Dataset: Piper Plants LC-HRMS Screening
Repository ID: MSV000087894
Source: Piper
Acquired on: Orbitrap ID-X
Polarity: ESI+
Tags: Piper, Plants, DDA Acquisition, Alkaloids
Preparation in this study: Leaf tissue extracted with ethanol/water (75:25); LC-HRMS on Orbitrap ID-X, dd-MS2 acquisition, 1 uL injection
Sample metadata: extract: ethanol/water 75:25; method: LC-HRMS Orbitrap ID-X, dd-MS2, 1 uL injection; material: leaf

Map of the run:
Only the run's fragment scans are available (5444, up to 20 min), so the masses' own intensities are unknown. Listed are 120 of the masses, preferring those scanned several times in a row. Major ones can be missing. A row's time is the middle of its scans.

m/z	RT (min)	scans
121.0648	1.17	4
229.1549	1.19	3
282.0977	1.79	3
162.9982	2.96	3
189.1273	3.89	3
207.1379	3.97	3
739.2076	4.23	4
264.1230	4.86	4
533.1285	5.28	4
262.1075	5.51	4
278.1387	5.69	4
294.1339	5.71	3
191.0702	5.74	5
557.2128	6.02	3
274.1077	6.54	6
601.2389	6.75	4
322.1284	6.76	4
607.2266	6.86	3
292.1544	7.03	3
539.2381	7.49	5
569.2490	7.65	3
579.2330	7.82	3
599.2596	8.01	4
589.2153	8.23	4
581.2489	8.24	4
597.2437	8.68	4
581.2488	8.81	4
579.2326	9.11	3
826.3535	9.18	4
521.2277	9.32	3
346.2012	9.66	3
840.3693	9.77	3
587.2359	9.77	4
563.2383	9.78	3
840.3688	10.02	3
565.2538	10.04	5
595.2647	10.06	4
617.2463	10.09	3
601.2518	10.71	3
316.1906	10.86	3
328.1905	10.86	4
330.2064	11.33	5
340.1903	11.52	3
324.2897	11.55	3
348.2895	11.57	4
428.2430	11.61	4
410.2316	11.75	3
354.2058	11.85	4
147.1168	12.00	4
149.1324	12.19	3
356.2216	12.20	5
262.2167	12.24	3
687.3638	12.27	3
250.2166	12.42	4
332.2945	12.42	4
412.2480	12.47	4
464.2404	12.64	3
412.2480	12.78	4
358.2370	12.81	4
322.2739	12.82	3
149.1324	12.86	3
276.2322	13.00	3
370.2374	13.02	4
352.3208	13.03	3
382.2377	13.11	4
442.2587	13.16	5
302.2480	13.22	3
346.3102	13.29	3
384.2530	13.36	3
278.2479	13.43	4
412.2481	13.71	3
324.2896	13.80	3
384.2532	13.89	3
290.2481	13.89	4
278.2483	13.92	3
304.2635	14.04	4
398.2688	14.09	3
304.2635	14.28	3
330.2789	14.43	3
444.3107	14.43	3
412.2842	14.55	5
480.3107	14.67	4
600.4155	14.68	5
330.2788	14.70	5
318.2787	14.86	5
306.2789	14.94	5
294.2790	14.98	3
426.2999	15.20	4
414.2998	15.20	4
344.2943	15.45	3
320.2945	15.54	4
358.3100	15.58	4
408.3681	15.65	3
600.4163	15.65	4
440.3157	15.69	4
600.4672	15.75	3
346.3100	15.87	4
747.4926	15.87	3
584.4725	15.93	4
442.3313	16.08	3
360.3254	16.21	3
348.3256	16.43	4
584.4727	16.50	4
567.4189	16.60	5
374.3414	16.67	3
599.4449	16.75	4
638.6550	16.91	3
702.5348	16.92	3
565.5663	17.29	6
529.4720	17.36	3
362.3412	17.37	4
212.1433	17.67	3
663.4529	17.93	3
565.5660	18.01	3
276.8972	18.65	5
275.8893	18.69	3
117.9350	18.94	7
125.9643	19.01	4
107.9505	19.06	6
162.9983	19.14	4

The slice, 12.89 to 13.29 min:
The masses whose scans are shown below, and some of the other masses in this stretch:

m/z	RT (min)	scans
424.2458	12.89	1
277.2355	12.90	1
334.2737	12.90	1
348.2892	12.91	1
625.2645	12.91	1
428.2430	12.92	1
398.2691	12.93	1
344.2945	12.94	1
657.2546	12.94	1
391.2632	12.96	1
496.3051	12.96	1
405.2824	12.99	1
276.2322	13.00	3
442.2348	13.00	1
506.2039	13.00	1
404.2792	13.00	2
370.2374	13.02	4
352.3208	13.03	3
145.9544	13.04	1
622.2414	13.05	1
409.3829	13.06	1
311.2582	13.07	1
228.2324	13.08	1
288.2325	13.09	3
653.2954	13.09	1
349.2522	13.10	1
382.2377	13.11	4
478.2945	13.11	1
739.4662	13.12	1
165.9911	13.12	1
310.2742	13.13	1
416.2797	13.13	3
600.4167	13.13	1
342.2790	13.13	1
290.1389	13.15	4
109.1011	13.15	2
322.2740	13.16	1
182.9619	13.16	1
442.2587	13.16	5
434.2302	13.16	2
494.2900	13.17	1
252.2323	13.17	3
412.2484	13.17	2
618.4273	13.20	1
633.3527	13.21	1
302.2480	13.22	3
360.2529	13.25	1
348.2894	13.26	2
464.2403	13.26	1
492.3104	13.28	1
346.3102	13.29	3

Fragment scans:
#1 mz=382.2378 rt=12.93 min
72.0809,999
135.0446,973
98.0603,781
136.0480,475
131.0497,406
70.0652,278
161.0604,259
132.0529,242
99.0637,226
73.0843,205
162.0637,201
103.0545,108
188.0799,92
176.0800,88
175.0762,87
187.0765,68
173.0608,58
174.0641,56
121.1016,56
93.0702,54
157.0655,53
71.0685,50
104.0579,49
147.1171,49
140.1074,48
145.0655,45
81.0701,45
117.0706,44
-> Likely formula C24H31NO3 ([M+H]+, ion C24H32NO3+). Estimated probability 0.88. Class: Benzodioxoles. A better scan would help confirm this.
Assigned peaks:
70.0652 C4H8N+
72.0809 C4H10N+
81.0701 C6H9+
93.0702 C7H9+
98.0603 C5H8NO+
103.0545 C8H7+
117.0706 C9H9+
121.1016 C9H13+
131.0497 C9H7O+
135.0446 C8H7O2+
140.1074 C8H14NO+
147.1171 C11H15+

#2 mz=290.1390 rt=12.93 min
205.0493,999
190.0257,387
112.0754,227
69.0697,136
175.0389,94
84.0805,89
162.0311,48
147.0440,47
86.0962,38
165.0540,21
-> Tentatively COc1cc2c(cc1C=CC(=O)N1CCCCC1)OCO2 or a related isomer (C16H19NO4, [M+H]+). Estimated probability 0.52.
Ranked candidates for C16H19NO4 [M+H]+:
COc1cc2c(cc1C=CC(=O)N1CCCCC1)OCO2 (0.40)
COc1cc(C=CC(=O)N2CCCCC2)cc2c1OCO2 (0.04)
something else (0.56)
Assigned peaks:
69.0697 C5H9+
84.0805 C5H10N+
112.0754 C6H10NO+
147.0440 C9H7O2+
175.0389 C10H7O3+
190.0257 C10H6O4+•
205.0493 C11H9O4+ (loss of C5H11N)

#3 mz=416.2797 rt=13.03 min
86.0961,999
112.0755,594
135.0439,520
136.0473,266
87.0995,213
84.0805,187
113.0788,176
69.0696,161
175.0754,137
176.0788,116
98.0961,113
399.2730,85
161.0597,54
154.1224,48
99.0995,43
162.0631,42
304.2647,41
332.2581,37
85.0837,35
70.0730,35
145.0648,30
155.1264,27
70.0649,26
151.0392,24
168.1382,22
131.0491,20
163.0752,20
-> Likely formula C25H37NO4 ([M+H]+, ion C25H38NO4+). Estimated probability 0.95.
Assigned peaks:
69.0696 C5H9+
84.0805 C5H10N+
86.0961 C5H12N+
98.0961 C6H12N+
112.0755 C6H10NO+
135.0439 C8H7O2+
154.1224 C9H16NO+
161.0597 C10H9O2+
175.0754 C11H11O2+

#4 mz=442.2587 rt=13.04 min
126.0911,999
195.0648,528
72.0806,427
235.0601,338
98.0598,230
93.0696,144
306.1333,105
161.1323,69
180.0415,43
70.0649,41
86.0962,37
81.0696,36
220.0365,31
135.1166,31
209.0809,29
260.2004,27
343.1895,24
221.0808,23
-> The ion is C26H36NO5+. Estimated probability 0.94.
Assigned peaks:
70.0649 C4H8N+
72.0806 C4H10N+
93.0696 C7H9+
98.0598 C5H8NO+
126.0911 C7H12NO+
161.1323 C12H17+
195.0648 C10H11O4+
235.0601 C12H11O5+
306.1333 C16H20NO5+

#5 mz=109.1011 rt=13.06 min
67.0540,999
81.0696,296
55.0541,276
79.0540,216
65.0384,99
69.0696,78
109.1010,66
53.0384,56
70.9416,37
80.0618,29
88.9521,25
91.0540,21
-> The ion is C8H13+. Estimated probability 1.00.
Assigned peaks:
53.0384 C4H5+ (loss of C4H8)
55.0541 C4H7+ (loss of C4H6)
65.0384 C5H5+ (loss of C3H8)
67.0540 C5H7+ (loss of C3H6)
69.0696 C5H9+ (loss of C3H4)
79.0540 C6H7+ (loss of C2H6)
81.0696 C6H9+ (loss of C2H4)
109.1010 C8H13+ precursor

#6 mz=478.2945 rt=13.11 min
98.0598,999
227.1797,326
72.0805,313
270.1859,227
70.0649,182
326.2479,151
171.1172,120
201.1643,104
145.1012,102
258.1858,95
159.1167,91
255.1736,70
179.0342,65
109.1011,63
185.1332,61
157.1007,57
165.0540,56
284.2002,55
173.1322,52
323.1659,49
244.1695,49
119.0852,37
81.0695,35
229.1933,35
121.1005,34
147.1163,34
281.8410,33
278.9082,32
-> Ion formula probably C30H40NO4+. Estimated probability 0.63.
Assigned peaks:
70.0649 C4H8N+
72.0805 C4H10N+
98.0598 C5H8NO+
109.1011 C8H13+
145.1012 C11H13+
157.1007 C12H13+
159.1167 C12H15+
165.0540 C9H9O3+
171.1172 C13H15+
173.1322 C13H17+
179.0342 C9H7O4+
201.1643 C15H21+
227.1797 C17H23+
244.1695 C16H22NO+
255.1736 C18H23O+
284.2002 C19H26NO+
326.2479 C22H32NO+

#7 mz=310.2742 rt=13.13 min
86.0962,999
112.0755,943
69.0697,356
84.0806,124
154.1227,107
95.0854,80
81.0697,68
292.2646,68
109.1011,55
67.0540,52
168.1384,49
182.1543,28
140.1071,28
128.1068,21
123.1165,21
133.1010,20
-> The ion is C19H36NO2+. Estimated probability 1.00.
Assigned peaks:
67.0540 C5H7+
69.0697 C5H9+
81.0697 C6H9+
84.0806 C5H10N+
86.0962 C5H12N+
95.0854 C7H11+
109.1011 C8H13+
112.0755 C6H10NO+
154.1227 C9H16NO+
168.1384 C10H18NO+

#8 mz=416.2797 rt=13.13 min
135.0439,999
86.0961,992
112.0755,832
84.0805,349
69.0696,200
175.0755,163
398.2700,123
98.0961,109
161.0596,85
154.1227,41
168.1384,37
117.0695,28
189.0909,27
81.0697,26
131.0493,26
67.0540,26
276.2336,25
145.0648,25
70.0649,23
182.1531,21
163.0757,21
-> Likely formula C25H37NO4 ([M+H]+, ion C25H38NO4+). Estimated probability 0.99. Class: Benzodioxoles.
Assigned peaks:
69.0696 C5H9+
84.0805 C5H10N+
86.0961 C5H12N+
98.0961 C6H12N+
112.0755 C6H10NO+
135.0439 C8H7O2+
154.1227 C9H16NO+
161.0596 C10H9O2+
175.0755 C11H11O2+

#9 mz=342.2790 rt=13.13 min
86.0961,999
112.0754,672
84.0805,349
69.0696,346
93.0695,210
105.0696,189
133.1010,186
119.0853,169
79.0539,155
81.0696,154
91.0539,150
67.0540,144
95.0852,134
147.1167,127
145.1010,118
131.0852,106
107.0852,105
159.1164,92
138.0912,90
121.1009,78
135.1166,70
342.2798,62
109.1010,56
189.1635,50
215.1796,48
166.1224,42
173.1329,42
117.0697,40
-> The ion is C23H36NO+. Estimated probability 0.94.
Assigned peaks:
67.0540 C5H7+
69.0696 C5H9+
79.0539 C6H7+
81.0696 C6H9+
84.0805 C5H10N+
86.0961 C5H12N+
91.0539 C7H7+
93.0695 C7H9+
95.0852 C7H11+
105.0696 C8H9+
107.0852 C8H11+
109.1010 C8H13+
112.0754 C6H10NO+
117.0697 C9H9+
119.0853 C9H11+
121.1009 C9H13+
131.0852 C10H11+
133.1010 C10H13+
135.1166 C10H15+
138.0912 C8H12NO+
145.1010 C11H13+
147.1167 C11H15+
159.1164 C12H15+
166.1224 C10H16NO+
173.1329 C13H17+
189.1635 C14H21+
215.1796 C16H23+
342.2798 C23H36NO+ precursor

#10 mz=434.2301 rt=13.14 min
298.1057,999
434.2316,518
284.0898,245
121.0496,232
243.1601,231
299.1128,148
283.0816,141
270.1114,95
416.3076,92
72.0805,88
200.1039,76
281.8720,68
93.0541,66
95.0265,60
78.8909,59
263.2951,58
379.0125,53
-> Likely formula C25H33NO4 ([M+Na]+, ion C25H33NNaO4+). Estimated probability 0.73. Class: Quinolines and derivatives. A better scan would help confirm this.
Assigned peaks:
72.0805 C4H10N+
93.0541 C3H9O3+
121.0496 C4H9O4+
200.1039 C11H15NNaO+
270.1114 C16H16NO3+
283.0816 C14H14NNaO4+•
284.0898 C14H15NNaO4+
298.1057 C17H16NO4+
299.1128 C15H18NNaO4+•
434.2316 C25H33NNaO4+ precursor

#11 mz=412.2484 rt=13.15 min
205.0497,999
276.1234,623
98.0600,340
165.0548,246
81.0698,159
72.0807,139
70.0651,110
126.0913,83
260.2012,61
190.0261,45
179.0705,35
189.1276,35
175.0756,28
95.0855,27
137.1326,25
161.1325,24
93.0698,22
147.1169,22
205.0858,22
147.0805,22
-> Appears at about the same time as scan 10, and together they fit one molecule, C25H33NO4, as [M+Na]+ there and [M+H]+ here. That would make the ion C25H34NO4+.
Assigned peaks:
70.0651 C4H8N+
72.0807 C4H10N+
81.0698 C6H9+
98.0600 C5H8NO+
126.0913 C7H12NO+
165.0548 C9H9O3+
205.0497 C11H9O4+
260.2012 C17H26NO+
276.1234 C15H18NO4+

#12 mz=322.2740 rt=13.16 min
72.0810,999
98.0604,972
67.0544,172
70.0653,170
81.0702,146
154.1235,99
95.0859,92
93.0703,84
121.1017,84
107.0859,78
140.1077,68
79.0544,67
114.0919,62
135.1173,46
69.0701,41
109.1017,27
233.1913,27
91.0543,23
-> Likely formula C20H35NO2 ([M+H]+, ion C20H36NO2+). Estimated probability 0.86.
Assigned peaks:
67.0544 C5H7+
69.0701 C5H9+
70.0653 C4H8N+
72.0810 C4H10N+
79.0544 C6H7+
81.0702 C6H9+
93.0703 C7H9+
95.0859 C7H11+
98.0604 C5H8NO+
107.0859 C8H11+
114.0919 C6H12NO+
121.1017 C9H13+
135.1173 C10H15+
140.1077 C8H14NO+

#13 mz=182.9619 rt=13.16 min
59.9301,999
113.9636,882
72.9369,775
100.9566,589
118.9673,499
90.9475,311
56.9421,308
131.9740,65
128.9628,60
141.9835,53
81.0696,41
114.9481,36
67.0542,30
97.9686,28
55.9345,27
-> Likely inorganic or metal-containing ion. Estimated probability 0.80.

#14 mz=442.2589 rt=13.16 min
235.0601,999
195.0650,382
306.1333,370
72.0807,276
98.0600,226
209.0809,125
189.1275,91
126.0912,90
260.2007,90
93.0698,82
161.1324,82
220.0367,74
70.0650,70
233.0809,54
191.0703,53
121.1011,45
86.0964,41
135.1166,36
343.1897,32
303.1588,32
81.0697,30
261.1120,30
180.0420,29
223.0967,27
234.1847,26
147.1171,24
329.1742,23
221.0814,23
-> Likely formula C26H35NO5 ([M+H]+, ion C26H36NO5+). Estimated probability 0.80.
Assigned peaks:
70.0650 C4H8N+
72.0807 C4H10N+
86.0964 C5H12N+
93.0698 C7H9+
98.0600 C5H8NO+
121.1011 C9H13+
126.0912 C7H12NO+
161.1324 C12H17+
189.1275 C13H17O+
191.0703 C11H11O3+
195.0650 C10H11O4+
209.0809 C11H13O4+
233.0809 C13H13O4+
235.0601 C12H11O5+
260.2007 C17H26NO+
306.1333 C16H20NO5+

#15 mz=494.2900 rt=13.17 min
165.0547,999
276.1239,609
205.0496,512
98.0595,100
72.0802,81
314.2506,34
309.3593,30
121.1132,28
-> Ion formula probably C30H40NO5+. Estimated probability 0.51.
Assigned peaks:
72.0802 C4H10N+
98.0595 C5H8NO+
165.0547 C9H9O3+
205.0496 C11H9O4+

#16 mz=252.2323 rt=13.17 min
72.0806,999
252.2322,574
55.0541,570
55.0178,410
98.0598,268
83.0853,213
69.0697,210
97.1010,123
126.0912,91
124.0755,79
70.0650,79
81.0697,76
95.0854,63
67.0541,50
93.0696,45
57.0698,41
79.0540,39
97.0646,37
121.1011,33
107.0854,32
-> Tentatively the lipid FA 12:1 amide of pyrrolidine (C16H29NO, [M+H]+). Estimated probability 0.51.
Assigned peaks:
55.0178 C3H3O+
55.0541 C4H7+
57.0698 C4H9+
67.0541 C5H7+
69.0697 C5H9+
70.0650 C4H8N+
72.0806 C4H10N+
81.0697 C6H9+
83.0853 C6H11+
93.0696 C7H9+
95.0854 C7H11+
97.1010 C7H13+
98.0598 C5H8NO+
124.0755 C7H10NO+
126.0912 C7H12NO+
252.2322 C16H30NO+ precursor

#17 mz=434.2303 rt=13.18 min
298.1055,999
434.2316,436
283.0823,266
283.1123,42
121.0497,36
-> Likely formula C25H33NO4 ([M+Na]+, ion C25H33NNaO4+). Estimated probability 0.79. Class: Quinolines and derivatives.
Assigned peaks:
298.1055 C15H17NNaO4+
434.2316 C25H33NNaO4+ precursor

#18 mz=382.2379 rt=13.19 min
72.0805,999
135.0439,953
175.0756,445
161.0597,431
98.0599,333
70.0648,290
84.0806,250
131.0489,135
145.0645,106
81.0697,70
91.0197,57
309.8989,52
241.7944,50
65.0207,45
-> Tentatively O=C(C=CC=CCCCCCCC=Cc1ccc2c(c1)OCO2)N1CCCC1 or a related isomer (C24H31NO3, [M+H]+). Estimated probability 0.57. Class: Benzodioxoles.
Assigned peaks:
70.0648 C4H8N+
72.0805 C4H10N+
81.0697 C6H9+
84.0806 C5H10N+
98.0599 C5H8NO+
131.0489 C9H7O+
135.0439 C8H7O2+
145.0645 C10H9O+
161.0597 C10H9O2+
175.0756 C11H11O2+

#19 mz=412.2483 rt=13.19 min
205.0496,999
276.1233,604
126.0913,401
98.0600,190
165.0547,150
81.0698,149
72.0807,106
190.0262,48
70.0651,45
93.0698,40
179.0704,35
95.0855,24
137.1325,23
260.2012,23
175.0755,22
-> Appears at about the same time as scan 10, and the two masses fit one molecule, C25H33NO4, as [M+Na]+ there and [M+H]+ here. That would make the ion C25H34NO4+.
Assigned peaks:
70.0651 C4H8N+
72.0807 C4H10N+
81.0698 C6H9+
98.0600 C5H8NO+
126.0913 C7H12NO+
165.0547 C9H9O3+
205.0496 C11H9O4+
276.1233 C15H18NO4+

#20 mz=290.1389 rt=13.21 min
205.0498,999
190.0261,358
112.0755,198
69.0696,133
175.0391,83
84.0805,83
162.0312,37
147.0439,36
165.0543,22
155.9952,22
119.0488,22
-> The ion is C16H20NO4+. Estimated probability 1.00.
Assigned peaks:
69.0696 C5H9+
84.0805 C5H10N+
112.0755 C6H10NO+
175.0391 C10H7O3+
190.0261 C10H6O4+•
205.0498 C11H9O4+ (loss of C5H11N)

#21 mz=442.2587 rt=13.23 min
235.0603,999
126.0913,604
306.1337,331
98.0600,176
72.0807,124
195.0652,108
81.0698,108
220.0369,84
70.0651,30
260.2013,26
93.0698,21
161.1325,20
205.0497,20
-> The ion is C26H36NO5+. Estimated probability 0.94.
Assigned peaks:
72.0807 C4H10N+
81.0698 C6H9+
98.0600 C5H8NO+
126.0913 C7H12NO+
195.0652 C10H11O4+
235.0603 C12H11O5+
306.1337 C16H20NO5+

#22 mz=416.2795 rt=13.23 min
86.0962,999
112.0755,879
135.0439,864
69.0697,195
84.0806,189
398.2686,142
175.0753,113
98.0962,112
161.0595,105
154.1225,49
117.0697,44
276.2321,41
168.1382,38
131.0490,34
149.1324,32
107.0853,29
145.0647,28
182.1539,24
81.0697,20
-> Likely formula C25H37NO4 ([M+H]+, ion C25H38NO4+). Estimated probability 0.99. Class: Benzodioxoles.
Assigned peaks:
69.0697 C5H9+
84.0806 C5H10N+
86.0962 C5H12N+
98.0962 C6H12N+
112.0755 C6H10NO+
117.0697 C9H9+
135.0439 C8H7O2+
154.1225 C9H16NO+
161.0595 C10H9O2+
175.0753 C11H11O2+
276.2321 C18H30NO+
398.2686 C25H36NO3+ (loss of H2O)

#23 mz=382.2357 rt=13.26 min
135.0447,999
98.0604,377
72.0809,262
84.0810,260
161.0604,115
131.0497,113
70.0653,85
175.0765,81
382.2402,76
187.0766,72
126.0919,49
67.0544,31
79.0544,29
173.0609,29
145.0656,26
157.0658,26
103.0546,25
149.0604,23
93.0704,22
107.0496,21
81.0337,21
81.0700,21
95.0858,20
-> Likely formula C22H33NO3 ([M+Na]+, ion C22H33NNaO3+). This ion alone may not settle the call. Estimated probability 0.93.
Assigned peaks:
70.0653 C4H8N+
72.0809 C4H10N+
84.0810 C5H10N+
98.0604 C5H8NO+
126.0919 C7H12NO+
131.0497 C9H7O+
135.0447 C8H7O2+

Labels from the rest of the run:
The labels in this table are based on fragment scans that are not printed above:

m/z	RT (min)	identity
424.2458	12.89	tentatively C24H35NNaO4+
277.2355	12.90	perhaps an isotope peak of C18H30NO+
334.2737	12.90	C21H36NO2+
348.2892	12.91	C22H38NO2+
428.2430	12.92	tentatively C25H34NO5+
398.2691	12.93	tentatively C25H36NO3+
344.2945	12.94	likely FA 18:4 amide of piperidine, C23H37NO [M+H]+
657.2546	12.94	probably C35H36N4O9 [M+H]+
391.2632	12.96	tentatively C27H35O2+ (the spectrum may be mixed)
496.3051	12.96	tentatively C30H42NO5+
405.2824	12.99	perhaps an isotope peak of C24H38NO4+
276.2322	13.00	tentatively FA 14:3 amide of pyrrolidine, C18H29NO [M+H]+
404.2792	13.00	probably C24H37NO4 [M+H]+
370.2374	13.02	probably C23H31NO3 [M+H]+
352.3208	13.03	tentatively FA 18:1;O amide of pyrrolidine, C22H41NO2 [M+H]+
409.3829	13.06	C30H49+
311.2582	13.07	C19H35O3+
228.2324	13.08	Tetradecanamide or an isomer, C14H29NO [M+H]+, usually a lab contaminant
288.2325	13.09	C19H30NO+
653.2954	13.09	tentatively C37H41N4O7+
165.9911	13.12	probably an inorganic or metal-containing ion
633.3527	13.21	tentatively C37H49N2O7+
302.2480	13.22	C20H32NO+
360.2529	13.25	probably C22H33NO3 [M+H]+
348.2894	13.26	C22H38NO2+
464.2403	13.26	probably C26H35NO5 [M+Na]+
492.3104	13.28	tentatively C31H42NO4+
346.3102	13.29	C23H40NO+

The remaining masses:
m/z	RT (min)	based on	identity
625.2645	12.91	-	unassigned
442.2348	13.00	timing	probably [M+K]+ of the molecule that gives 404.2792 (C24H37NO4)
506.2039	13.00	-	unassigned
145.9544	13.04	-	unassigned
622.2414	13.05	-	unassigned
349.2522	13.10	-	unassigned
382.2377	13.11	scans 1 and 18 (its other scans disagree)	tentatively O=C(C=CC=CCCCCCCC=Cc1ccc2c(c1)OCO2)N1CCCC1 or an isomer, C24H31NO3 [M+H]+
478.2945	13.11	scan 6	tentatively C30H40NO4+
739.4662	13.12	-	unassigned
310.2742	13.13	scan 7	C19H36NO2+
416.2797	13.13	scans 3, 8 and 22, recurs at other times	probably C25H37NO4 [M+H]+ (perhaps background, or a peak's tail)
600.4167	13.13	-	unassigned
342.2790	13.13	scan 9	C23H36NO+
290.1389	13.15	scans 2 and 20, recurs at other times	tentatively COc1cc2c(cc1C=CC(=O)N1CCCCC1)OCO2 or an isomer, C16H19NO4 [M+H]+ (perhaps background, or a peak's tail)
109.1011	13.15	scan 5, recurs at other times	C8H13+ (perhaps background, or a peak's tail)
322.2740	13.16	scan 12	probably C20H35NO2 [M+H]+
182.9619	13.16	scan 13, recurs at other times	probably an inorganic or metal-containing ion (perhaps background, or a peak's tail)
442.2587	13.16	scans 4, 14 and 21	probably C26H35NO5 [M+H]+
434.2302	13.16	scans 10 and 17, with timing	probably [M+Na]+ of the molecule that gives 412.2484 (C25H33NO4)
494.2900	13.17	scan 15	tentatively C30H40NO5+
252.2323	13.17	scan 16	tentatively FA 12:1 amide of pyrrolidine, C16H29NO [M+H]+
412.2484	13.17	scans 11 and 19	probably C25H33NO4 [M+H]+
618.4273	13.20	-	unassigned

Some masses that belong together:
- At 13.00 min, 2 masses probably come from one molecule, C24H37NO4: 404.2792 [M+H]+ and 442.2348 [M+K]+.
- At 13.17 min, 2 masses probably come from one molecule, C25H33NO4: 412.2484 [M+H]+ and 434.2302 [M+Na]+.